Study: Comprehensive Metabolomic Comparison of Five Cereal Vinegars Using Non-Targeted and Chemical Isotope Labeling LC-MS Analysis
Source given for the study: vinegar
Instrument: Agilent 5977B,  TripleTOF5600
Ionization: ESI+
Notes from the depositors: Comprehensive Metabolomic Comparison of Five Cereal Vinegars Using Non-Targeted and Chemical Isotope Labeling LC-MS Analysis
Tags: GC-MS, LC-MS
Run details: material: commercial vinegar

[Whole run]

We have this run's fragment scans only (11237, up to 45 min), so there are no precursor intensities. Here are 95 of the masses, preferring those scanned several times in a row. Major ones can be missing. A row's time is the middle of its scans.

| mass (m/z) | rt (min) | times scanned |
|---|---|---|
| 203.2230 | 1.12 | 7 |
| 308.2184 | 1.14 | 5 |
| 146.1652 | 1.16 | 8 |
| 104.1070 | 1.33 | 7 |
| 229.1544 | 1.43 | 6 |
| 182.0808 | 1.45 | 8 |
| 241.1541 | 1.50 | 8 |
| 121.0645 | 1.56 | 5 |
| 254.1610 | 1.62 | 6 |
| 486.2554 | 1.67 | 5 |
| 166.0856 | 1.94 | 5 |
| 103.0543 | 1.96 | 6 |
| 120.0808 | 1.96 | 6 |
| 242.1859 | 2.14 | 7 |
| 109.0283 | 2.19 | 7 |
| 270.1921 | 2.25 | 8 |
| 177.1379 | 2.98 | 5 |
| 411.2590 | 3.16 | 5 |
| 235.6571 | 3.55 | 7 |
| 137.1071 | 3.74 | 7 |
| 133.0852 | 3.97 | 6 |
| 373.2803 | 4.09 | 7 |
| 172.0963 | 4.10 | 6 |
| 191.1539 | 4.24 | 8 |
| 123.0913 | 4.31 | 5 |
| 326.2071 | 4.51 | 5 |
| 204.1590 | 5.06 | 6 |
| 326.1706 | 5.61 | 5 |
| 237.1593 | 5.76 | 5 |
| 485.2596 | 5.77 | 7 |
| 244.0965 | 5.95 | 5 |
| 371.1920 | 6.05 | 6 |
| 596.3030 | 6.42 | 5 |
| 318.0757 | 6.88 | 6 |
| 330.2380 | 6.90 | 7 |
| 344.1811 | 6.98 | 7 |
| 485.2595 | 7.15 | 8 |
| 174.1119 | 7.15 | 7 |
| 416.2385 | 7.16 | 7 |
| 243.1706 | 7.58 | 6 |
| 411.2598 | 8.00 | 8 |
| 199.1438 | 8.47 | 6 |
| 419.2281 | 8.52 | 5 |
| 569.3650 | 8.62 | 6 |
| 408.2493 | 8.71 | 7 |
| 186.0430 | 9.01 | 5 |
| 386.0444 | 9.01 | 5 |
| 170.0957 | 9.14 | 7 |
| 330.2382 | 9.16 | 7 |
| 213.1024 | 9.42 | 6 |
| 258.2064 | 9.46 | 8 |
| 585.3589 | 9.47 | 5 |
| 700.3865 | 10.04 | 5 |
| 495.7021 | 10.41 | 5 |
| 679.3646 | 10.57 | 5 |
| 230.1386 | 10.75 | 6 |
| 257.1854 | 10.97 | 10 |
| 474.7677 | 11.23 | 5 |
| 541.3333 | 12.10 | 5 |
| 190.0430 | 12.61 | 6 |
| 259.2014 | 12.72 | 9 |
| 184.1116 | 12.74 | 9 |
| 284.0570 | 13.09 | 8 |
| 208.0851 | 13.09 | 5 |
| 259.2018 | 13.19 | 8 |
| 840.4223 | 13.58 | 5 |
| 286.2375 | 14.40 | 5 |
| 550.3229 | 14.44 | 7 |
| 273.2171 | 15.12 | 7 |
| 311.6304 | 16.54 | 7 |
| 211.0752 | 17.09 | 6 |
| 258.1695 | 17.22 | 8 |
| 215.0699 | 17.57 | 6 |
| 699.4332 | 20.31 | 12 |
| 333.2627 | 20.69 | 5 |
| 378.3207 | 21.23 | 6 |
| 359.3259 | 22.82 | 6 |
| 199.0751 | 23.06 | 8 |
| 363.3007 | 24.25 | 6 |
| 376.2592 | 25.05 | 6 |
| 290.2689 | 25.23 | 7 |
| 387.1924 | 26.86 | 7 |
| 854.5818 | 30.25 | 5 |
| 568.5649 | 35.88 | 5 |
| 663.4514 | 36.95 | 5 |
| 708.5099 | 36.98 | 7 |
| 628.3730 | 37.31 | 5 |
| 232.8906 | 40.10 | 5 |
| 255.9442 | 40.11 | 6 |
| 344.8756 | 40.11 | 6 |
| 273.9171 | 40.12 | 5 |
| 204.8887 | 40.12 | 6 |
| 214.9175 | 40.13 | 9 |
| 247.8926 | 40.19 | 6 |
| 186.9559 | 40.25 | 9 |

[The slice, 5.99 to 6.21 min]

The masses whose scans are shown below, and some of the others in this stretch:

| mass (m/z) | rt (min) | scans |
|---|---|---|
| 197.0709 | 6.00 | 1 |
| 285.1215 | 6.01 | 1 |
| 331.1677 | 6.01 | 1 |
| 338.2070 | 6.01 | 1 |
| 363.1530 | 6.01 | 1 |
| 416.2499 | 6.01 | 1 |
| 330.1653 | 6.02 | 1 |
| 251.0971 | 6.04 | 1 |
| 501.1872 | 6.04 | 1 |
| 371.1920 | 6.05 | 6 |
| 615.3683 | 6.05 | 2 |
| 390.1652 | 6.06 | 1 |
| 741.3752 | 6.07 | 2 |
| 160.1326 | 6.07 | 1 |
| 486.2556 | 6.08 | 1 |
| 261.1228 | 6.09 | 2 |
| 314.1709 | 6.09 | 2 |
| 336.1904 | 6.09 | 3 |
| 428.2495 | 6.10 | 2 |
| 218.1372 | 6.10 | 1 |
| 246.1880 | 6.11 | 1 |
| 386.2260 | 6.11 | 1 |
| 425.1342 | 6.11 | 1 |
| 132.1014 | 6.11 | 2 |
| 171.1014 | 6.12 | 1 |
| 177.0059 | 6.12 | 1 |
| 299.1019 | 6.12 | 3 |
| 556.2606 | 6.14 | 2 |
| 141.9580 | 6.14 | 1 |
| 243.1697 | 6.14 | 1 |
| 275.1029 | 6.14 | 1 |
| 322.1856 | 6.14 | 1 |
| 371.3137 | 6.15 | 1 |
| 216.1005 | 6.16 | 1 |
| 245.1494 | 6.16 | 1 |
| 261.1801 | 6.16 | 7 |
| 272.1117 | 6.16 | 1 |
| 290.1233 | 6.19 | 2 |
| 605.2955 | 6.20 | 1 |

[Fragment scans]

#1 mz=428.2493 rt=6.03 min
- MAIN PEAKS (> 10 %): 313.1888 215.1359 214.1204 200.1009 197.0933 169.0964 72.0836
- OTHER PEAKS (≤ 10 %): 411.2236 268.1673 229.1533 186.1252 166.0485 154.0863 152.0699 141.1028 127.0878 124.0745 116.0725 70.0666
Ion C19H34N5O6+, likely [M+H]+ of C19H33N5O6; structure open. Estimated probability 0.99.
Candidates for C19H33N5O6 [M+H]+, with the chance of each:
- CC(C)C(N)C(=O)NC(CC(N)=O)C(=O)NC(C(=O)N1CCCC1C(=O)O)C(C)C (in silico) (10%)
- CC(C)C(NC(=O)C(N)CC(N)=O)C(=O)NC(C(=O)N1CCCC1C(=O)O)C(C)C (in silico) (6%)
- something else (84%)
Fragment ions:
- 127.0878 C6H11N2O+
- 141.1028 C7H13N2O+
- 197.0933 C9H13N2O3+
- 313.1888 C14H25N4O4+

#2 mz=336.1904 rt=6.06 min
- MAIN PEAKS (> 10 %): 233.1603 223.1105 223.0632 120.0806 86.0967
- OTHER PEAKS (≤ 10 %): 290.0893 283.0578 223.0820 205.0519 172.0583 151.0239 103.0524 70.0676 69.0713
[M+H]+ of C17H25N3O4; a weak lead is Leu-Phe-Gly, CC(C)CC(N)C(=O)NC(Cc1ccccc1)C(=O)NCC(=O)O or something close to it. Estimated probability 0.52. Likely class: Polypeptides. A better scan would help confirm this.
Candidates for C17H25N3O4 [M+H]+, with the chance of each:
- Leu-Phe-Gly, CC(C)CC(N)C(=O)NC(Cc1ccccc1)C(=O)NCC(=O)O (34%)
- Ile-Phe-Gly, CCC(C)C(N)C(=O)NC(Cc1ccccc1)C(=O)NCC(=O)O (6%)
- something else (60%)
Fragment ions:
- 86.0967 C5H12N+
- 120.0806 C8H10N+
- 223.1105 C14H13N3+•

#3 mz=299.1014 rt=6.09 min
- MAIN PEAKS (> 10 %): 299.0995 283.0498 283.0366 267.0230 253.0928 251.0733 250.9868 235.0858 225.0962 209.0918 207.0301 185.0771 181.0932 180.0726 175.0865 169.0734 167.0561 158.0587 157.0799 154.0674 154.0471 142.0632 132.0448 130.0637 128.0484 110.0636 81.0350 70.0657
Mass differences fit CH2O2 + H2O to 235.0858. By mass alone: 70.0657 C4H8N+. Commonly read as 70.0657 (proline immonium), though other structures fit.

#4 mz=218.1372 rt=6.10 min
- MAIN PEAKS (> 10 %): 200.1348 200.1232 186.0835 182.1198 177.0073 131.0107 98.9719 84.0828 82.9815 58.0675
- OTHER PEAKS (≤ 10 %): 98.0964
Best ion formula, uncertain: C10H20NO4+. This spectrum alone may not be enough to confirm it. Some main peaks are unassigned, so the spectrum may be mixed.

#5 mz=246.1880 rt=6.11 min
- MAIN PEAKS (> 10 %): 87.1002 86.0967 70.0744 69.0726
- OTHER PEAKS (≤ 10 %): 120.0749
Best ion formula, uncertain: C12H25N2O3+. What was isolated is the M+1 isotope of that ion.

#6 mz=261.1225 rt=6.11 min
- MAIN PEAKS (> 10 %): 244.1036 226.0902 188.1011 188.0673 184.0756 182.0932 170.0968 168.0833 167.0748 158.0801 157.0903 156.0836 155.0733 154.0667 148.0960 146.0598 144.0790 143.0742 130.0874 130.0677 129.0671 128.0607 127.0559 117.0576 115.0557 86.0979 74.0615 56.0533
By mass alone: 170.0968 C12H12N+, 130.0874 C6H12NO2+.

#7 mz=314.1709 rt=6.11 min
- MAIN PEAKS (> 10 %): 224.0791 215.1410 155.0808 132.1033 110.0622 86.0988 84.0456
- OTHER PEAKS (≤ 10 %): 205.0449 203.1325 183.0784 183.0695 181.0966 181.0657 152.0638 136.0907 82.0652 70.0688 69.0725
Best ion formula, uncertain: C14H24N3O5+. A better scan would help confirm this.

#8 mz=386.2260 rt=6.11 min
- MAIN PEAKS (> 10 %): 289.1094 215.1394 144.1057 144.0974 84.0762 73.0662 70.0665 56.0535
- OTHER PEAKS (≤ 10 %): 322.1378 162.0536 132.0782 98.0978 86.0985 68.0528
The ion is C18H32N3O6+. A better scan would help confirm this.

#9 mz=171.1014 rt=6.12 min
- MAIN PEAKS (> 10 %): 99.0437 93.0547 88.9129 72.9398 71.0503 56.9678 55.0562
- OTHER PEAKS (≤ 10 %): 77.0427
The ion is C9H15O3+. Estimated probability 0.98.
Fragment ions:
- 71.0503 C4H7O+
- 93.0547 C3H9O3+ (loss of C6H6)
- 99.0437 C5H7O2+ (loss of C4H8O)

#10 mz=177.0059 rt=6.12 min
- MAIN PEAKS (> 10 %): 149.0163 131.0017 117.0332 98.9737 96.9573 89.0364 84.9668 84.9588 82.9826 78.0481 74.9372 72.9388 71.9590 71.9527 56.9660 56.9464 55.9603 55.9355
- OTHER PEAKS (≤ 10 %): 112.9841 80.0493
Likely inorganic or metal-containing ion. Estimated probability 0.80.

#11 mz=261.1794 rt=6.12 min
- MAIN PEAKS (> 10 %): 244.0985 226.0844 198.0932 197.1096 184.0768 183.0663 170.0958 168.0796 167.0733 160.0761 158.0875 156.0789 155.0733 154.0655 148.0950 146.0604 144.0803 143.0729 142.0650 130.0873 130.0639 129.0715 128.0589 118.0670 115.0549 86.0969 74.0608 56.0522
By mass alone: 86.0969 C5H12N+. Commonly read as 86.0969 (leucine or isoleucine immonium), though other structures fit.

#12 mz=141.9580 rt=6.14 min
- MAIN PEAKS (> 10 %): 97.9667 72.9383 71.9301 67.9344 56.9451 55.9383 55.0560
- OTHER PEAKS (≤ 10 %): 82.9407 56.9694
Likely inorganic or metal-containing ion. Estimated probability 0.80.

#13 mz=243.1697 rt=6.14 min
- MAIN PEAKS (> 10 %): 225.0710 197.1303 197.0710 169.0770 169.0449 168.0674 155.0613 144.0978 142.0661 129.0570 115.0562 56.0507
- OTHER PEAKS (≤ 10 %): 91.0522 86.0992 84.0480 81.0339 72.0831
The ion is C12H23N2O3+. This ion alone may not settle the call. Some main peaks are unassigned, so the spectrum may be mixed.

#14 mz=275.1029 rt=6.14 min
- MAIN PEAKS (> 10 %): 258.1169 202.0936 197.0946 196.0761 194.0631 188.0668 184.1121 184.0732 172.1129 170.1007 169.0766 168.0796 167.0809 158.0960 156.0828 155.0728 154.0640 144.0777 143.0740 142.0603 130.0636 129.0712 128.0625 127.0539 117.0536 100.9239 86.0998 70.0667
By mass alone: 172.1129 C12H14N+, 142.0603 C5H8N3O2+, 129.0712 C10H9+, 127.0539 C10H7+.

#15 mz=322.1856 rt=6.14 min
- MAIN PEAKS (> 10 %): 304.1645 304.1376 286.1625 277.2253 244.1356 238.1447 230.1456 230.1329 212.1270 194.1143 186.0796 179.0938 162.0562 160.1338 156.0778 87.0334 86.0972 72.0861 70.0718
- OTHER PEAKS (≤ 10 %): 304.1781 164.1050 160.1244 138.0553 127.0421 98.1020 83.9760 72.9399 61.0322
Best ion formula, uncertain: C14H28NO7+.

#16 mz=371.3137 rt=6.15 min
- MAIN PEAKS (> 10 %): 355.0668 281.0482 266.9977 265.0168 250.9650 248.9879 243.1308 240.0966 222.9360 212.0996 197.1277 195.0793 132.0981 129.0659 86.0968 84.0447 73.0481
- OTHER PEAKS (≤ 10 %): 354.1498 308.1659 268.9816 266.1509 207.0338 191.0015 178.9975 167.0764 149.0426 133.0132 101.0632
By mass alone: 129.0659 C5H9N2O2+, 86.0968 C5H12N+, 84.0447 C4H6NO+. Commonly read as 86.0968 (leucine or isoleucine immonium), 84.0447 (glutamate or glutamine fragment), though other structures fit.

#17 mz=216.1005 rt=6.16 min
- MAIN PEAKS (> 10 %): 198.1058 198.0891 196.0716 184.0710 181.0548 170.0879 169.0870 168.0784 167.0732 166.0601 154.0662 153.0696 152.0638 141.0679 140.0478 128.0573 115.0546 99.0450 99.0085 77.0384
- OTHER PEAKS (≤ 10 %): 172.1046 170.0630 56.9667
By mass alone: 115.0546 C9H7+, 99.0450 C5H7O2+, 99.0085 C4H3O3+, 77.0384 C6H5+.

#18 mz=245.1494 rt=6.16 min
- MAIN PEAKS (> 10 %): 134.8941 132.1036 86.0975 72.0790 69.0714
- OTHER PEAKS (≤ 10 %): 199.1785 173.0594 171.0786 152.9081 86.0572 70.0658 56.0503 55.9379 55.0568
Ion C11H21N2O4+, likely [M+H]+ of C11H20N2O4; structure open. A better scan would help confirm this. Estimated probability 0.71.
Candidates for C11H20N2O4 [M+H]+, with the chance of each:
- CC(C)CC(N)C(=O)N1CC(O)CC1C(=O)O (6%)
- isoleucyl-hydroxyproline, CCC(C)C(N)C(=O)N1CC(O)CC1C(=O)O (4%)
- something else (90%)
Fragment ions:
- 70.0658 C4H8N+
- 86.0975 C5H12N+

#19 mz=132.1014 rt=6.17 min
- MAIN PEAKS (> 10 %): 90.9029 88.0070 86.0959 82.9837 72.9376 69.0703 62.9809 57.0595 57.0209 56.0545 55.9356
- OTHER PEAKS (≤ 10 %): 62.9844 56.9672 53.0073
The ion is C6H14NO2+. May be an in-source fragment. Some main peaks are unassigned, so the spectrum may be mixed.

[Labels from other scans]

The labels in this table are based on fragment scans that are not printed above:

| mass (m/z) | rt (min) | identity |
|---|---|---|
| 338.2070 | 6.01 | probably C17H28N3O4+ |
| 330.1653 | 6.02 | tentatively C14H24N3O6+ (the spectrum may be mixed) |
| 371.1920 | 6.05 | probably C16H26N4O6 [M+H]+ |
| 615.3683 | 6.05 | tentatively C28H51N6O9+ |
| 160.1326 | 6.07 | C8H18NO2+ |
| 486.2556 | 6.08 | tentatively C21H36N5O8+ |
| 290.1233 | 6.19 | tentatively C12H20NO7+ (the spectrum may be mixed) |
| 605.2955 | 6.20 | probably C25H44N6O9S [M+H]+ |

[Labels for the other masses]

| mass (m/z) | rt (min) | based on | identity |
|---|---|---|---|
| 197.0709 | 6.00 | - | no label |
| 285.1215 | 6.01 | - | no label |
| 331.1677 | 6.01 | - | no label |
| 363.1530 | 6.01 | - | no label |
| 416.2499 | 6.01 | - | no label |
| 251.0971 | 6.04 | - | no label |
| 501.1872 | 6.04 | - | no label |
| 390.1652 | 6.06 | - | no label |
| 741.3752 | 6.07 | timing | probably [2M+H]+ of the molecule that gives 371.1920 (C16H26N4O6) |
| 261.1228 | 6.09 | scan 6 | no label |
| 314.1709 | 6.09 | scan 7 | tentatively C14H24N3O5+ |
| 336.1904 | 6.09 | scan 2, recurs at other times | tentatively Leu-Phe-Gly or an isomer, C17H25N3O4 [M+H]+ (perhaps background, or a peak's tail) |
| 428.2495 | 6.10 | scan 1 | probably C19H33N5O6 [M+H]+ |
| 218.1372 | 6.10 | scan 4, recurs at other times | tentatively C10H20NO4+ (the spectrum may be mixed) (perhaps background, or a peak's tail) |
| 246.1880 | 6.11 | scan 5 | perhaps an isotope peak of C12H25N2O3+ |
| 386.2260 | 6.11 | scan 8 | probably C18H32N3O6+ |
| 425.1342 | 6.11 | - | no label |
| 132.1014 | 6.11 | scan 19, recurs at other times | probably C6H14NO2+ (the spectrum may be mixed) (perhaps background, or a peak's tail) |
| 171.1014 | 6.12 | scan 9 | C9H15O3+ |
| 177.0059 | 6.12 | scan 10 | probably an inorganic or metal-containing ion |
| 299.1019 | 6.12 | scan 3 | no label |
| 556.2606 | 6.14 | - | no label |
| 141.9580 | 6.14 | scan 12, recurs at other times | probably an inorganic or metal-containing ion (perhaps background, or a peak's tail) |
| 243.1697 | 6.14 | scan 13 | probably C12H23N2O3+ (the spectrum may be mixed) |
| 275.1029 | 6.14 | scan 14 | no label |
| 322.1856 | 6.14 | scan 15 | tentatively C14H28NO7+ |
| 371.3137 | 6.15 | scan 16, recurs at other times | no label (perhaps background, or a peak's tail) |
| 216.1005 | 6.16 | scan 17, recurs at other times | no label (perhaps background, or a peak's tail) |
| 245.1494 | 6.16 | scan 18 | probably C11H20N2O4 [M+H]+ |
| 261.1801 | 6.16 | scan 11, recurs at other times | no label (perhaps background, or a peak's tail) |
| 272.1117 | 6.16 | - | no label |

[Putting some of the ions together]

- At 6.05 min, 2 masses probably come from one molecule, C16H26N4O6: 371.1920 [M+H]+ and 741.3752 [2M+H]+.